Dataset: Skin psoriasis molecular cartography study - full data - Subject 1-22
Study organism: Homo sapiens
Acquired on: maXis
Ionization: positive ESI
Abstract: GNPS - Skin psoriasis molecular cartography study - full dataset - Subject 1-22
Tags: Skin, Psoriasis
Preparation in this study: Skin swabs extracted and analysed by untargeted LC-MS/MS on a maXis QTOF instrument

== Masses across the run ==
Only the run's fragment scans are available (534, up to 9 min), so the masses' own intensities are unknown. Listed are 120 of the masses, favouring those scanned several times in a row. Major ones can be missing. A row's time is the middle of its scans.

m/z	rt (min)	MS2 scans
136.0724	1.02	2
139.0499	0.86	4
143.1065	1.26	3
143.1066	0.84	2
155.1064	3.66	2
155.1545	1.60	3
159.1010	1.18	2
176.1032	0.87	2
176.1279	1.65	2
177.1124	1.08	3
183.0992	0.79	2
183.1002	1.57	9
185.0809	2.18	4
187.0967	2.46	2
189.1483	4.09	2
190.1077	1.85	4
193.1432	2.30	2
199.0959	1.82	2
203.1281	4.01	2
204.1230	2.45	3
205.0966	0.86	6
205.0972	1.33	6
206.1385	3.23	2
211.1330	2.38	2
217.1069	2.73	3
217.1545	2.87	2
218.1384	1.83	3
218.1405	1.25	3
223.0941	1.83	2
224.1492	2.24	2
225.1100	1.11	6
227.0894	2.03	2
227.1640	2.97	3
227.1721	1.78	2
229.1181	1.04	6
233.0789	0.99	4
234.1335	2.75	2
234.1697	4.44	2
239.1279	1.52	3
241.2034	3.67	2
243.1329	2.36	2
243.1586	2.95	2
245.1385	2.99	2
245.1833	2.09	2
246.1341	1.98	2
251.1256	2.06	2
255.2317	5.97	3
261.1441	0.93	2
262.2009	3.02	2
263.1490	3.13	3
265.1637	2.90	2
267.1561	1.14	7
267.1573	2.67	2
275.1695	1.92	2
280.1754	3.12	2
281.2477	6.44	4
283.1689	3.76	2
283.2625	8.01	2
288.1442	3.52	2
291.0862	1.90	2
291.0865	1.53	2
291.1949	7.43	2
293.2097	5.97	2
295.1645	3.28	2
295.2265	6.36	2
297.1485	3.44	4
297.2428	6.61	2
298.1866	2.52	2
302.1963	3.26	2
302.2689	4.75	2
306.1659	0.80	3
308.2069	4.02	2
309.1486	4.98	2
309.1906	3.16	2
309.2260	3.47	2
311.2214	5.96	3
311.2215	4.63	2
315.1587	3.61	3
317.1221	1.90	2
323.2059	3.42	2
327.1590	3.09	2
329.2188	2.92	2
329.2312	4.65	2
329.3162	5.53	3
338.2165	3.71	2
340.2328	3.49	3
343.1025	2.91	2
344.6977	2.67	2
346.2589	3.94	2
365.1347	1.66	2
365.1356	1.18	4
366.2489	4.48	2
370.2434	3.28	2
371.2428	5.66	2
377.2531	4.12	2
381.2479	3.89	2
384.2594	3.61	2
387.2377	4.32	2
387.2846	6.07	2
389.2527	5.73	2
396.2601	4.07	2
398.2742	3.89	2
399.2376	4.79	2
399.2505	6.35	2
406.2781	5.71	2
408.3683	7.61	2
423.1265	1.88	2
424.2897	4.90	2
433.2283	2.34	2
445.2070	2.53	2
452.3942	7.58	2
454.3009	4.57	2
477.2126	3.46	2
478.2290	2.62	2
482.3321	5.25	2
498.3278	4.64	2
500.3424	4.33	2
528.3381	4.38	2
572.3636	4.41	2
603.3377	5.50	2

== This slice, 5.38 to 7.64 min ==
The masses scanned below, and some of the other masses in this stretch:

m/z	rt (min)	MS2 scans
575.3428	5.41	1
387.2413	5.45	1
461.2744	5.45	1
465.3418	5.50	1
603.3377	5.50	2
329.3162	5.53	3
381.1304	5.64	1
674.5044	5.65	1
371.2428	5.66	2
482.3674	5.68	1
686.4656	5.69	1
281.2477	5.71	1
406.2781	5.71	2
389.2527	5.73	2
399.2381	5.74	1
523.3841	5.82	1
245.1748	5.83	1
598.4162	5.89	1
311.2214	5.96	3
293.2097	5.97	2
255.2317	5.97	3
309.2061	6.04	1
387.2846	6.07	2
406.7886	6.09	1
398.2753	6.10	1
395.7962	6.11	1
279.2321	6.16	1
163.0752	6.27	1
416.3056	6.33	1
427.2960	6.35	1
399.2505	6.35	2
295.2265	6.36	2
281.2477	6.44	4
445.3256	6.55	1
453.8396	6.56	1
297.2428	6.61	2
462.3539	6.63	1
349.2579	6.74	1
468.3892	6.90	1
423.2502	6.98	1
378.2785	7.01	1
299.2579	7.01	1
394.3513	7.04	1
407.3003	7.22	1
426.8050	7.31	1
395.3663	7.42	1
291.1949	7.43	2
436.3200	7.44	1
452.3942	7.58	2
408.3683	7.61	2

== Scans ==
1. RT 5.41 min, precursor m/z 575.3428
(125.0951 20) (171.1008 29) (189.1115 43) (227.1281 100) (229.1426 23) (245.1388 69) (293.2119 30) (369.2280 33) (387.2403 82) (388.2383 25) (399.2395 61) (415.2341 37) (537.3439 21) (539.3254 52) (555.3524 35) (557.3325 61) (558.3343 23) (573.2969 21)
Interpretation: Ion formula probably C29H51O11+. Another ion of the same compound would help confirm this. Estimated probability 0.83.
Annotated peaks: m/z 125.0951 C8H13O+; m/z 171.1008 C9H15O3+; m/z 189.1115 C9H17O4+; m/z 227.1281 C12H19O4+; m/z 229.1426 C12H21O4+; m/z 245.1388 C12H21O5+; m/z 293.2119 C18H29O3+; m/z 369.2280 C20H33O6+; m/z 387.2403 C20H35O7+; m/z 399.2395 C21H35O7+; m/z 415.2341 C21H35O8+; m/z 557.3325 C29H49O10+ loss of H2O

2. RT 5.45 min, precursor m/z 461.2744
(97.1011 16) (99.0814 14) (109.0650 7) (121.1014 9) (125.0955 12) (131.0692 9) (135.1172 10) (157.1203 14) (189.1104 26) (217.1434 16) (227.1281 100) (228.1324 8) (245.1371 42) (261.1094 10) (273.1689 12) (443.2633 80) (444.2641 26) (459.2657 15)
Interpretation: Likely formula C23H40O9 ([M+H]+, ion C23H41O9+). A better scan would help confirm this. Estimated probability 0.85.
Annotated peaks: m/z 97.1011 C7H13+; m/z 99.0814 C6H11O+; m/z 109.0650 C7H9O+; m/z 121.1014 C9H13+; m/z 125.0955 C8H13O+; m/z 131.0692 C6H11O3+; m/z 135.1172 C10H15+; m/z 217.1434 C11H21O4+; m/z 227.1281 C12H19O4+; m/z 245.1371 C12H21O5+; m/z 273.1689 C14H25O5+; m/z 443.2633 C23H39O8+ loss of H2O

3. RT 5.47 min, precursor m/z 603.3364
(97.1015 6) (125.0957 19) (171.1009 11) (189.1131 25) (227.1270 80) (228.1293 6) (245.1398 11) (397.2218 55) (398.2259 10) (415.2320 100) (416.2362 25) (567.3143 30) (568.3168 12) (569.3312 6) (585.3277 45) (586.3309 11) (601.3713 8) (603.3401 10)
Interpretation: Ion formula probably C30H51O12+.
Annotated peaks: m/z 97.1015 C7H13+; m/z 125.0957 C8H13O+; m/z 171.1009 C9H15O3+; m/z 189.1131 C9H17O4+; m/z 227.1270 C12H19O4+; m/z 245.1398 C12H21O5+; m/z 397.2218 C21H33O7+; m/z 415.2320 C21H35O8+; m/z 567.3143 C30H47O10+ loss of 2 H2O; m/z 585.3277 C30H49O11+ loss of H2O; m/z 603.3401 precursor

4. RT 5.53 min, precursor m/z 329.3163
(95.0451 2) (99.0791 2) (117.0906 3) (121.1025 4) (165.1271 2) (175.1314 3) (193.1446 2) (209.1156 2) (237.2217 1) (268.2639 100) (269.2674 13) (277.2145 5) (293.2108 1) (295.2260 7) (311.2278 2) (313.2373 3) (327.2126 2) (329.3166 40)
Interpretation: Likely formula C19H40N2O2 ([M+H]+, ion C19H41N2O2+). A better scan would help confirm this. Estimated probability 0.86.
Annotated peaks: m/z 268.2639 C17H34NO+ loss of C2H7NO; m/z 329.3166 precursor

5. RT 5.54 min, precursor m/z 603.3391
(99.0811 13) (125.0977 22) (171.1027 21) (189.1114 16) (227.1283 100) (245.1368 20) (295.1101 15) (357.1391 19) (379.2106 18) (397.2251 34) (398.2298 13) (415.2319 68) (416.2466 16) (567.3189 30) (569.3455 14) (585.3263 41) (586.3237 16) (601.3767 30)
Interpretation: Ion formula probably C30H51O12+.
Annotated peaks: m/z 99.0811 C6H11O+; m/z 171.1027 C9H15O3+; m/z 189.1114 C9H17O4+; m/z 227.1283 C12H19O4+; m/z 245.1368 C12H21O5+; m/z 295.1101 C22H15O+; m/z 357.1391 C13H25O11+; m/z 379.2106 C21H31O6+; m/z 415.2319 C21H35O8+; m/z 567.3189 C30H47O10+ loss of 2 H2O; m/z 585.3263 C30H49O11+ loss of H2O

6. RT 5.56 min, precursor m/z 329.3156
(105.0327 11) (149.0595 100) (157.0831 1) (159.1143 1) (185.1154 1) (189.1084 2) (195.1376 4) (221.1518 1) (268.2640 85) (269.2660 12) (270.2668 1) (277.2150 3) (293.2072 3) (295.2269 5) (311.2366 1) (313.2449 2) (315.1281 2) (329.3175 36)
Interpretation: Ion formula C19H41N2O2+; adduct and structure open. A better scan would help confirm this.

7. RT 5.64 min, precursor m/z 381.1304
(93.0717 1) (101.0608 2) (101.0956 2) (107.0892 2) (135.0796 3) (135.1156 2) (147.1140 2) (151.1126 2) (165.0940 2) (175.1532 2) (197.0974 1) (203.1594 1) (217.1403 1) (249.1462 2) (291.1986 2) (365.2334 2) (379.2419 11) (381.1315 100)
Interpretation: Ion formula probably C20H22NaO6+.

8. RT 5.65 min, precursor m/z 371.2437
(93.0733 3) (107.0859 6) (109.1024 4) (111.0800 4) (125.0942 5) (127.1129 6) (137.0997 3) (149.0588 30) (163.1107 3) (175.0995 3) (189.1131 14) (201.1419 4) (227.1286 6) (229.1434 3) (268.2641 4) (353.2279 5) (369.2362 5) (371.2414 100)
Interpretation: Low-mass fragments fit 127.1129 C8H15O+, 107.0859 C8H11+. Ranked ion formulas (unconfirmed): C21H31N4O2+ 0.10.

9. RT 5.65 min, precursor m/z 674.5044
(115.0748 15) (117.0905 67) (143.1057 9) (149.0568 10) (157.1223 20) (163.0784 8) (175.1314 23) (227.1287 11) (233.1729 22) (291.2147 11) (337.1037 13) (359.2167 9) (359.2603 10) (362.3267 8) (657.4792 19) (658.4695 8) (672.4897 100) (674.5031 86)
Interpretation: Ion formula probably C33H72NO12+. Estimated probability 0.57.
Structure candidates for C33H68O12 [M+NH4]+, most likely first: PPG (11), CC(O)COC(C)COC(C)COC(C)COC(C)COC(C)COC(C)COC(C)COC(C)COC(C)COC(C)CO: 20%; none of these: 80%
Annotated peaks: m/z 115.0748 C6H11O2+; m/z 117.0905 C6H13O2+; m/z 143.1057 C8H15O2+; m/z 157.1223 C9H17O2+; m/z 175.1314 C9H19O3+; m/z 227.1287 C12H19O4+; m/z 233.1729 C12H25O4+; m/z 291.2147 C15H31O5+; m/z 362.3267 C20H44NO4+; m/z 657.4792 C33H69O12+ loss of NH3; m/z 658.4695 C32H68NO12+ loss of CH4; m/z 674.5031 precursor

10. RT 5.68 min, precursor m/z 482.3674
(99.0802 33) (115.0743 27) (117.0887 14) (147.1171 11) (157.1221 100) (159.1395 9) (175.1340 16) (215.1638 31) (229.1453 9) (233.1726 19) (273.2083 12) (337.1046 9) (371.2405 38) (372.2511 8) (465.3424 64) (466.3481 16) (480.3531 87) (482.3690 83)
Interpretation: Likely formula C24H48O8 ([M+NH4]+, ion C24H52NO8+). Estimated probability 0.85.
Annotated peaks: m/z 99.0802 C6H11O+; m/z 115.0743 C6H11O2+; m/z 147.1171 C11H15+; m/z 157.1221 C9H17O2+; m/z 175.1340 C9H19O3+; m/z 215.1638 C12H23O3+; m/z 465.3424 C24H49O8+ loss of NH3; m/z 482.3690 precursor

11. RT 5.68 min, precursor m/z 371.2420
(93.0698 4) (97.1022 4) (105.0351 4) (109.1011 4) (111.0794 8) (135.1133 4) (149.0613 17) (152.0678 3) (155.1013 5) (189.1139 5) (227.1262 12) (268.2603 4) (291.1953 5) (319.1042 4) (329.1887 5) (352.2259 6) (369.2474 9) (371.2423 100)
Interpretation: Ion formula probably C20H35O6+. Another ion of the same compound would help confirm this.

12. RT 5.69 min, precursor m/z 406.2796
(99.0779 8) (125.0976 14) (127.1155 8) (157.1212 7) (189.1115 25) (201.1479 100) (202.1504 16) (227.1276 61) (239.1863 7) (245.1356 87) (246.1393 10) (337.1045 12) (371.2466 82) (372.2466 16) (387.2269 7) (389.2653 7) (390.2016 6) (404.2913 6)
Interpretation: Ion formula probably C20H40NO7+. Another ion of the same compound would help confirm this.

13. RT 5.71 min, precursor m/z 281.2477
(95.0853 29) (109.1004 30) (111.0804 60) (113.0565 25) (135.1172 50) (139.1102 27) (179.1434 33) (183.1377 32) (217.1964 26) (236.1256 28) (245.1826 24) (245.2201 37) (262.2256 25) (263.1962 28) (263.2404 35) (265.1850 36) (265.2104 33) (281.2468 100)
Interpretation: Ion formula C18H33O2+; adduct and structure open. Possibly formed in the source.

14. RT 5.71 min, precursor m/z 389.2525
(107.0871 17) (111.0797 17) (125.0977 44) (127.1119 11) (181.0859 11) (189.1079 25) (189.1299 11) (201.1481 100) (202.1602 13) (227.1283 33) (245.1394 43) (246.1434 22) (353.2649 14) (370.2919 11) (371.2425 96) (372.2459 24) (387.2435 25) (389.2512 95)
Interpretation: Ion formula probably C20H37O7+.
Annotated peaks: m/z 111.0797 C7H11O+; m/z 127.1119 C8H15O+; m/z 181.0859 C10H13O3+; m/z 201.1481 C11H21O3+; m/z 227.1283 C12H19O4+; m/z 245.1394 C12H21O5+; m/z 371.2425 C20H35O6+ loss of H2O; m/z 389.2512 precursor

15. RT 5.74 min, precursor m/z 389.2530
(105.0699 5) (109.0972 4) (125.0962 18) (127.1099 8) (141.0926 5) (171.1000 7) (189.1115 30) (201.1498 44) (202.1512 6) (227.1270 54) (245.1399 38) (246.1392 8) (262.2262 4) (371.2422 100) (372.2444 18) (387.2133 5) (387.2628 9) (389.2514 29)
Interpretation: Ion formula probably C20H37O7+.
Annotated peaks: m/z 105.0699 C8H9+; m/z 125.0962 C8H13O+; m/z 189.1115 C9H17O4+; m/z 201.1498 C11H21O3+; m/z 227.1270 C12H19O4+; m/z 245.1399 C12H21O5+; m/z 371.2422 C20H35O6+ loss of H2O; m/z 389.2514 precursor

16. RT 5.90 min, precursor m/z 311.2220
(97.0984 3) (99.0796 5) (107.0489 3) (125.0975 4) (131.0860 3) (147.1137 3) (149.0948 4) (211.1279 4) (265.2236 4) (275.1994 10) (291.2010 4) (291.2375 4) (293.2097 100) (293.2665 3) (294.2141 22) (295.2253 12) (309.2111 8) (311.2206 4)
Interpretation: Likely formula C18H30O4 ([M+H]+, ion C18H31O4+). Estimated probability 0.86.
Annotated peaks: m/z 99.0796 C6H11O+; m/z 275.1994 C18H27O2+ loss of 2 H2O; m/z 293.2097 C18H29O3+ loss of H2O; m/z 311.2206 precursor

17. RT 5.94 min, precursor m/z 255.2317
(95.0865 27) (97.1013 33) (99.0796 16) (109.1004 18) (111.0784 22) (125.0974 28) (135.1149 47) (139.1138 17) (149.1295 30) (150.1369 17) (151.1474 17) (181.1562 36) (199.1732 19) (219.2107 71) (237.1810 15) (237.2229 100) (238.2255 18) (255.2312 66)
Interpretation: Ion formula C16H31O2+; adduct and structure open.

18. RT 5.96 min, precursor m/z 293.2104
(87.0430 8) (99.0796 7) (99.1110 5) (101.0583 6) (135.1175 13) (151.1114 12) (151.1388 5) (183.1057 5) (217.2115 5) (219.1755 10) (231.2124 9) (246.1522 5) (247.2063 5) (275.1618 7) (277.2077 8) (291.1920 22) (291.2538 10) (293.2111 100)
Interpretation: Ion formula probably C18H29O3+.

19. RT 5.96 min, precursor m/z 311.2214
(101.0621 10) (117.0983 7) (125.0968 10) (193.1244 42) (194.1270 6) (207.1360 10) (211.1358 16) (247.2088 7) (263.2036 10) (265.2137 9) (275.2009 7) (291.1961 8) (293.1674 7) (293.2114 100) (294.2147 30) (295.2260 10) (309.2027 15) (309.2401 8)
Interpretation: Likely formula C18H30O4 ([M+H]+, ion C18H31O4+).

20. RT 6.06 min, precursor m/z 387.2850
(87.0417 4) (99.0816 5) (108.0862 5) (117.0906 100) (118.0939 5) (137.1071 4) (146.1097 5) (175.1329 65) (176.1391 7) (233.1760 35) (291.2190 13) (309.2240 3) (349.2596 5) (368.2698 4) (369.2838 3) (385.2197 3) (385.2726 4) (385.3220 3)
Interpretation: Ranked ion formulas (unconfirmed): C20H39N2O5+ 0.27.

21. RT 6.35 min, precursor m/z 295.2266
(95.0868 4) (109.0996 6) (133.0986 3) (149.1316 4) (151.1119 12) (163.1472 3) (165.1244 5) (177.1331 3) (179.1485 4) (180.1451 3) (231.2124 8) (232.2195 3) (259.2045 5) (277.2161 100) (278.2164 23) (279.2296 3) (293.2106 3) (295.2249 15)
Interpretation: Likely formula C18H30O3 ([M+H]+, ion C18H31O3+). Estimated probability 0.84.
Annotated peaks: m/z 149.1316 C11H17+; m/z 151.1119 C10H15O+; m/z 259.2045 C18H27O+ loss of 2 H2O; m/z 277.2161 C18H29O2+ loss of H2O; m/z 295.2249 precursor

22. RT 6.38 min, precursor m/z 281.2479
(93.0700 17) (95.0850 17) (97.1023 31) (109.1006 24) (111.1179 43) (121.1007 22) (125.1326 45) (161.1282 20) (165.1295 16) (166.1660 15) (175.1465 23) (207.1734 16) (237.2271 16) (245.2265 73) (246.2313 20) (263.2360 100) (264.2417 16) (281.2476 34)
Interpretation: Likely the lipid FA 18:2 (C18H32O2, [M+H]+). Estimated probability 0.81.
Annotated peaks: m/z 93.0700 C7H9+; m/z 95.0850 C7H11+; m/z 97.1023 C7H13+; m/z 109.1006 C8H13+; m/z 111.1179 C8H15+; m/z 121.1007 C9H13+; m/z 125.1326 C9H17+; m/z 207.1734 C14H23O+ loss of C4H10O; m/z 245.2265 C18H29+ loss of 2 H2O; m/z 263.2360 C18H31O+ loss of H2O; m/z 281.2476 precursor

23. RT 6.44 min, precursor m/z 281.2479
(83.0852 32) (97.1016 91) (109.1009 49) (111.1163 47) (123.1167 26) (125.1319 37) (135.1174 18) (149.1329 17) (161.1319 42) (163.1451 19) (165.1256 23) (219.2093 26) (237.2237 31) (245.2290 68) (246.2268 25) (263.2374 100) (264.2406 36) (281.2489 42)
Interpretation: Likely formula C18H32O2 ([M+H]+, ion C18H33O2+). Estimated probability 0.80. Class: Fatty Acyls.
Annotated peaks: m/z 83.0852 C6H11+; m/z 97.1016 C7H13+; m/z 109.1009 C8H13+; m/z 111.1163 C8H15+; m/z 123.1167 C9H15+; m/z 125.1319 C9H17+; m/z 135.1174 C10H15+; m/z 149.1329 C11H17+; m/z 219.2093 C16H27+ loss of C2H6O2; m/z 263.2374 C18H31O+ loss of H2O; m/z 281.2489 precursor

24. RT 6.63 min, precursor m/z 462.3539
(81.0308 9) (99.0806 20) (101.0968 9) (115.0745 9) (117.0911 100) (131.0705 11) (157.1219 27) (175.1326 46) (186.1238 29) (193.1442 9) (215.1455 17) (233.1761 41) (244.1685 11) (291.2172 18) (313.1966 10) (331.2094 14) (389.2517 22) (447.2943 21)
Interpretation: Low-mass fragments fit 101.0968 C6H13O+. Ranked ion formulas (unconfirmed): C23H48N3O6+ 0.25.

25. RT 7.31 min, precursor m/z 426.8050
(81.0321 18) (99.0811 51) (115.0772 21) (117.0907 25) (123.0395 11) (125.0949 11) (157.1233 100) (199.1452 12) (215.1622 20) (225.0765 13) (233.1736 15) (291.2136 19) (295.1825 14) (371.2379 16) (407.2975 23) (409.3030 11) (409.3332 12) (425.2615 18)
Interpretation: Low-mass fragments fit 157.1233 C9H17O2+, 99.0811 C6H11O+.

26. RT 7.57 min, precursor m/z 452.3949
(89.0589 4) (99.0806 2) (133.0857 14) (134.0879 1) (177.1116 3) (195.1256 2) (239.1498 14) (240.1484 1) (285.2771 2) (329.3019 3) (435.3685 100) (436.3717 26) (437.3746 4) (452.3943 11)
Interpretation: Tentatively CCCCCCCCCCCCCCOCCOCCOCCOCCOCCO or a related isomer (C24H50O6, [M+NH4]+). Estimated probability 0.66.
Annotated peaks: m/z 239.1498 C10H23O6+; m/z 435.3685 C24H51O6+ loss of NH3; m/z 452.3943 precursor

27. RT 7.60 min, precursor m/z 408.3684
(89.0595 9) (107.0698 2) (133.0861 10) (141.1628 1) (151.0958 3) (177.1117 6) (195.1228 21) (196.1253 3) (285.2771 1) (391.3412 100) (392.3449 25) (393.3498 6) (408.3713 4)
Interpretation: Tentatively 2-[2-[2-(2-tetradecoxyethoxy)ethoxy]ethoxy]ethanol, CCCCCCCCCCCCCCOCCOCCOCCOCCO or a related isomer (C22H46O5, [M+NH4]+). Estimated probability 0.62. Class: Organooxygen compounds.
Annotated peaks: m/z 195.1228 C8H19O5+; m/z 391.3412 C22H47O5+ loss of NH3; m/z 408.3713 precursor

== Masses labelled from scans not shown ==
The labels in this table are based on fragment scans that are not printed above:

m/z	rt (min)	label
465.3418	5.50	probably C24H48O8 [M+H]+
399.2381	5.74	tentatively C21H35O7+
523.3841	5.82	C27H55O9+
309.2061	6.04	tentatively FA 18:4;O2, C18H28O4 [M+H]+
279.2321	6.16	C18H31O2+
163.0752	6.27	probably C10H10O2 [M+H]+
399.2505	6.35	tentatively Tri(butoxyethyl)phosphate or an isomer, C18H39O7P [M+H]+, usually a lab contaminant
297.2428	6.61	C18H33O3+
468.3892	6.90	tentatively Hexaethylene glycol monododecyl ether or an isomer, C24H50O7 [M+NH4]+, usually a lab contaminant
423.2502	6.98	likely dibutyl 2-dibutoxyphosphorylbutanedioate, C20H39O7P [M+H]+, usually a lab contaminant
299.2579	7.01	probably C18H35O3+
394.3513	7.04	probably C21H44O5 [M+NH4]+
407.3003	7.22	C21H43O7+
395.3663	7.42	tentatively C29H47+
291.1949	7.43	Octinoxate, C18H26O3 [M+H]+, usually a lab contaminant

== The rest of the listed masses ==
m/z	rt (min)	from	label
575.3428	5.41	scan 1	tentatively C29H51O11+
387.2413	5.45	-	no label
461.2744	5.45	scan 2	probably C23H40O9 [M+H]+
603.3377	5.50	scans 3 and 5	tentatively C30H51O12+
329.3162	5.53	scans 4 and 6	probably C19H40N2O2 [M+H]+
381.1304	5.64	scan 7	tentatively C20H22NaO6+
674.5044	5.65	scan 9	tentatively C33H72NO12+
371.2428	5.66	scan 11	tentatively C20H35O6+
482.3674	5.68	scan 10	probably C24H48O8 [M+NH4]+
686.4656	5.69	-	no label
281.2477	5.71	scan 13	probably C18H33O2+
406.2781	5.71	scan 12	tentatively C20H40NO7+
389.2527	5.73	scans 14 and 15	tentatively C20H37O7+
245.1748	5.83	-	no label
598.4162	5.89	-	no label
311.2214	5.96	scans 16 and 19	probably C18H30O4 [M+H]+
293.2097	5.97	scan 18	tentatively C18H29O3+
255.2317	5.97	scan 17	probably C16H31O2+
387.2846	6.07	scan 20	no label
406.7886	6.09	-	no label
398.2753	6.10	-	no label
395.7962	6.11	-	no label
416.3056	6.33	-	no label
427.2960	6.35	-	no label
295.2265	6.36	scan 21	probably C18H30O3 [M+H]+
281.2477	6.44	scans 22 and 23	likely FA 18:2, C18H32O2 [M+H]+
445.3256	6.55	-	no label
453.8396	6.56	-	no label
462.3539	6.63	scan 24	no label
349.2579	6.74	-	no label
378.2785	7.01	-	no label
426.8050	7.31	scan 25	no label
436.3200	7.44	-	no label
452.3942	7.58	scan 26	tentatively CCCCCCCCCCCCCCOCCOCCOCCOCCOCCO or an isomer, C24H50O6 [M+NH4]+, usually a lab contaminant
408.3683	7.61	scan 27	tentatively 2-[2-[2-(2-tetradecoxyethoxy)ethoxy]ethoxy]ethanol or an isomer, C22H46O5 [M+NH4]+, usually a lab contaminant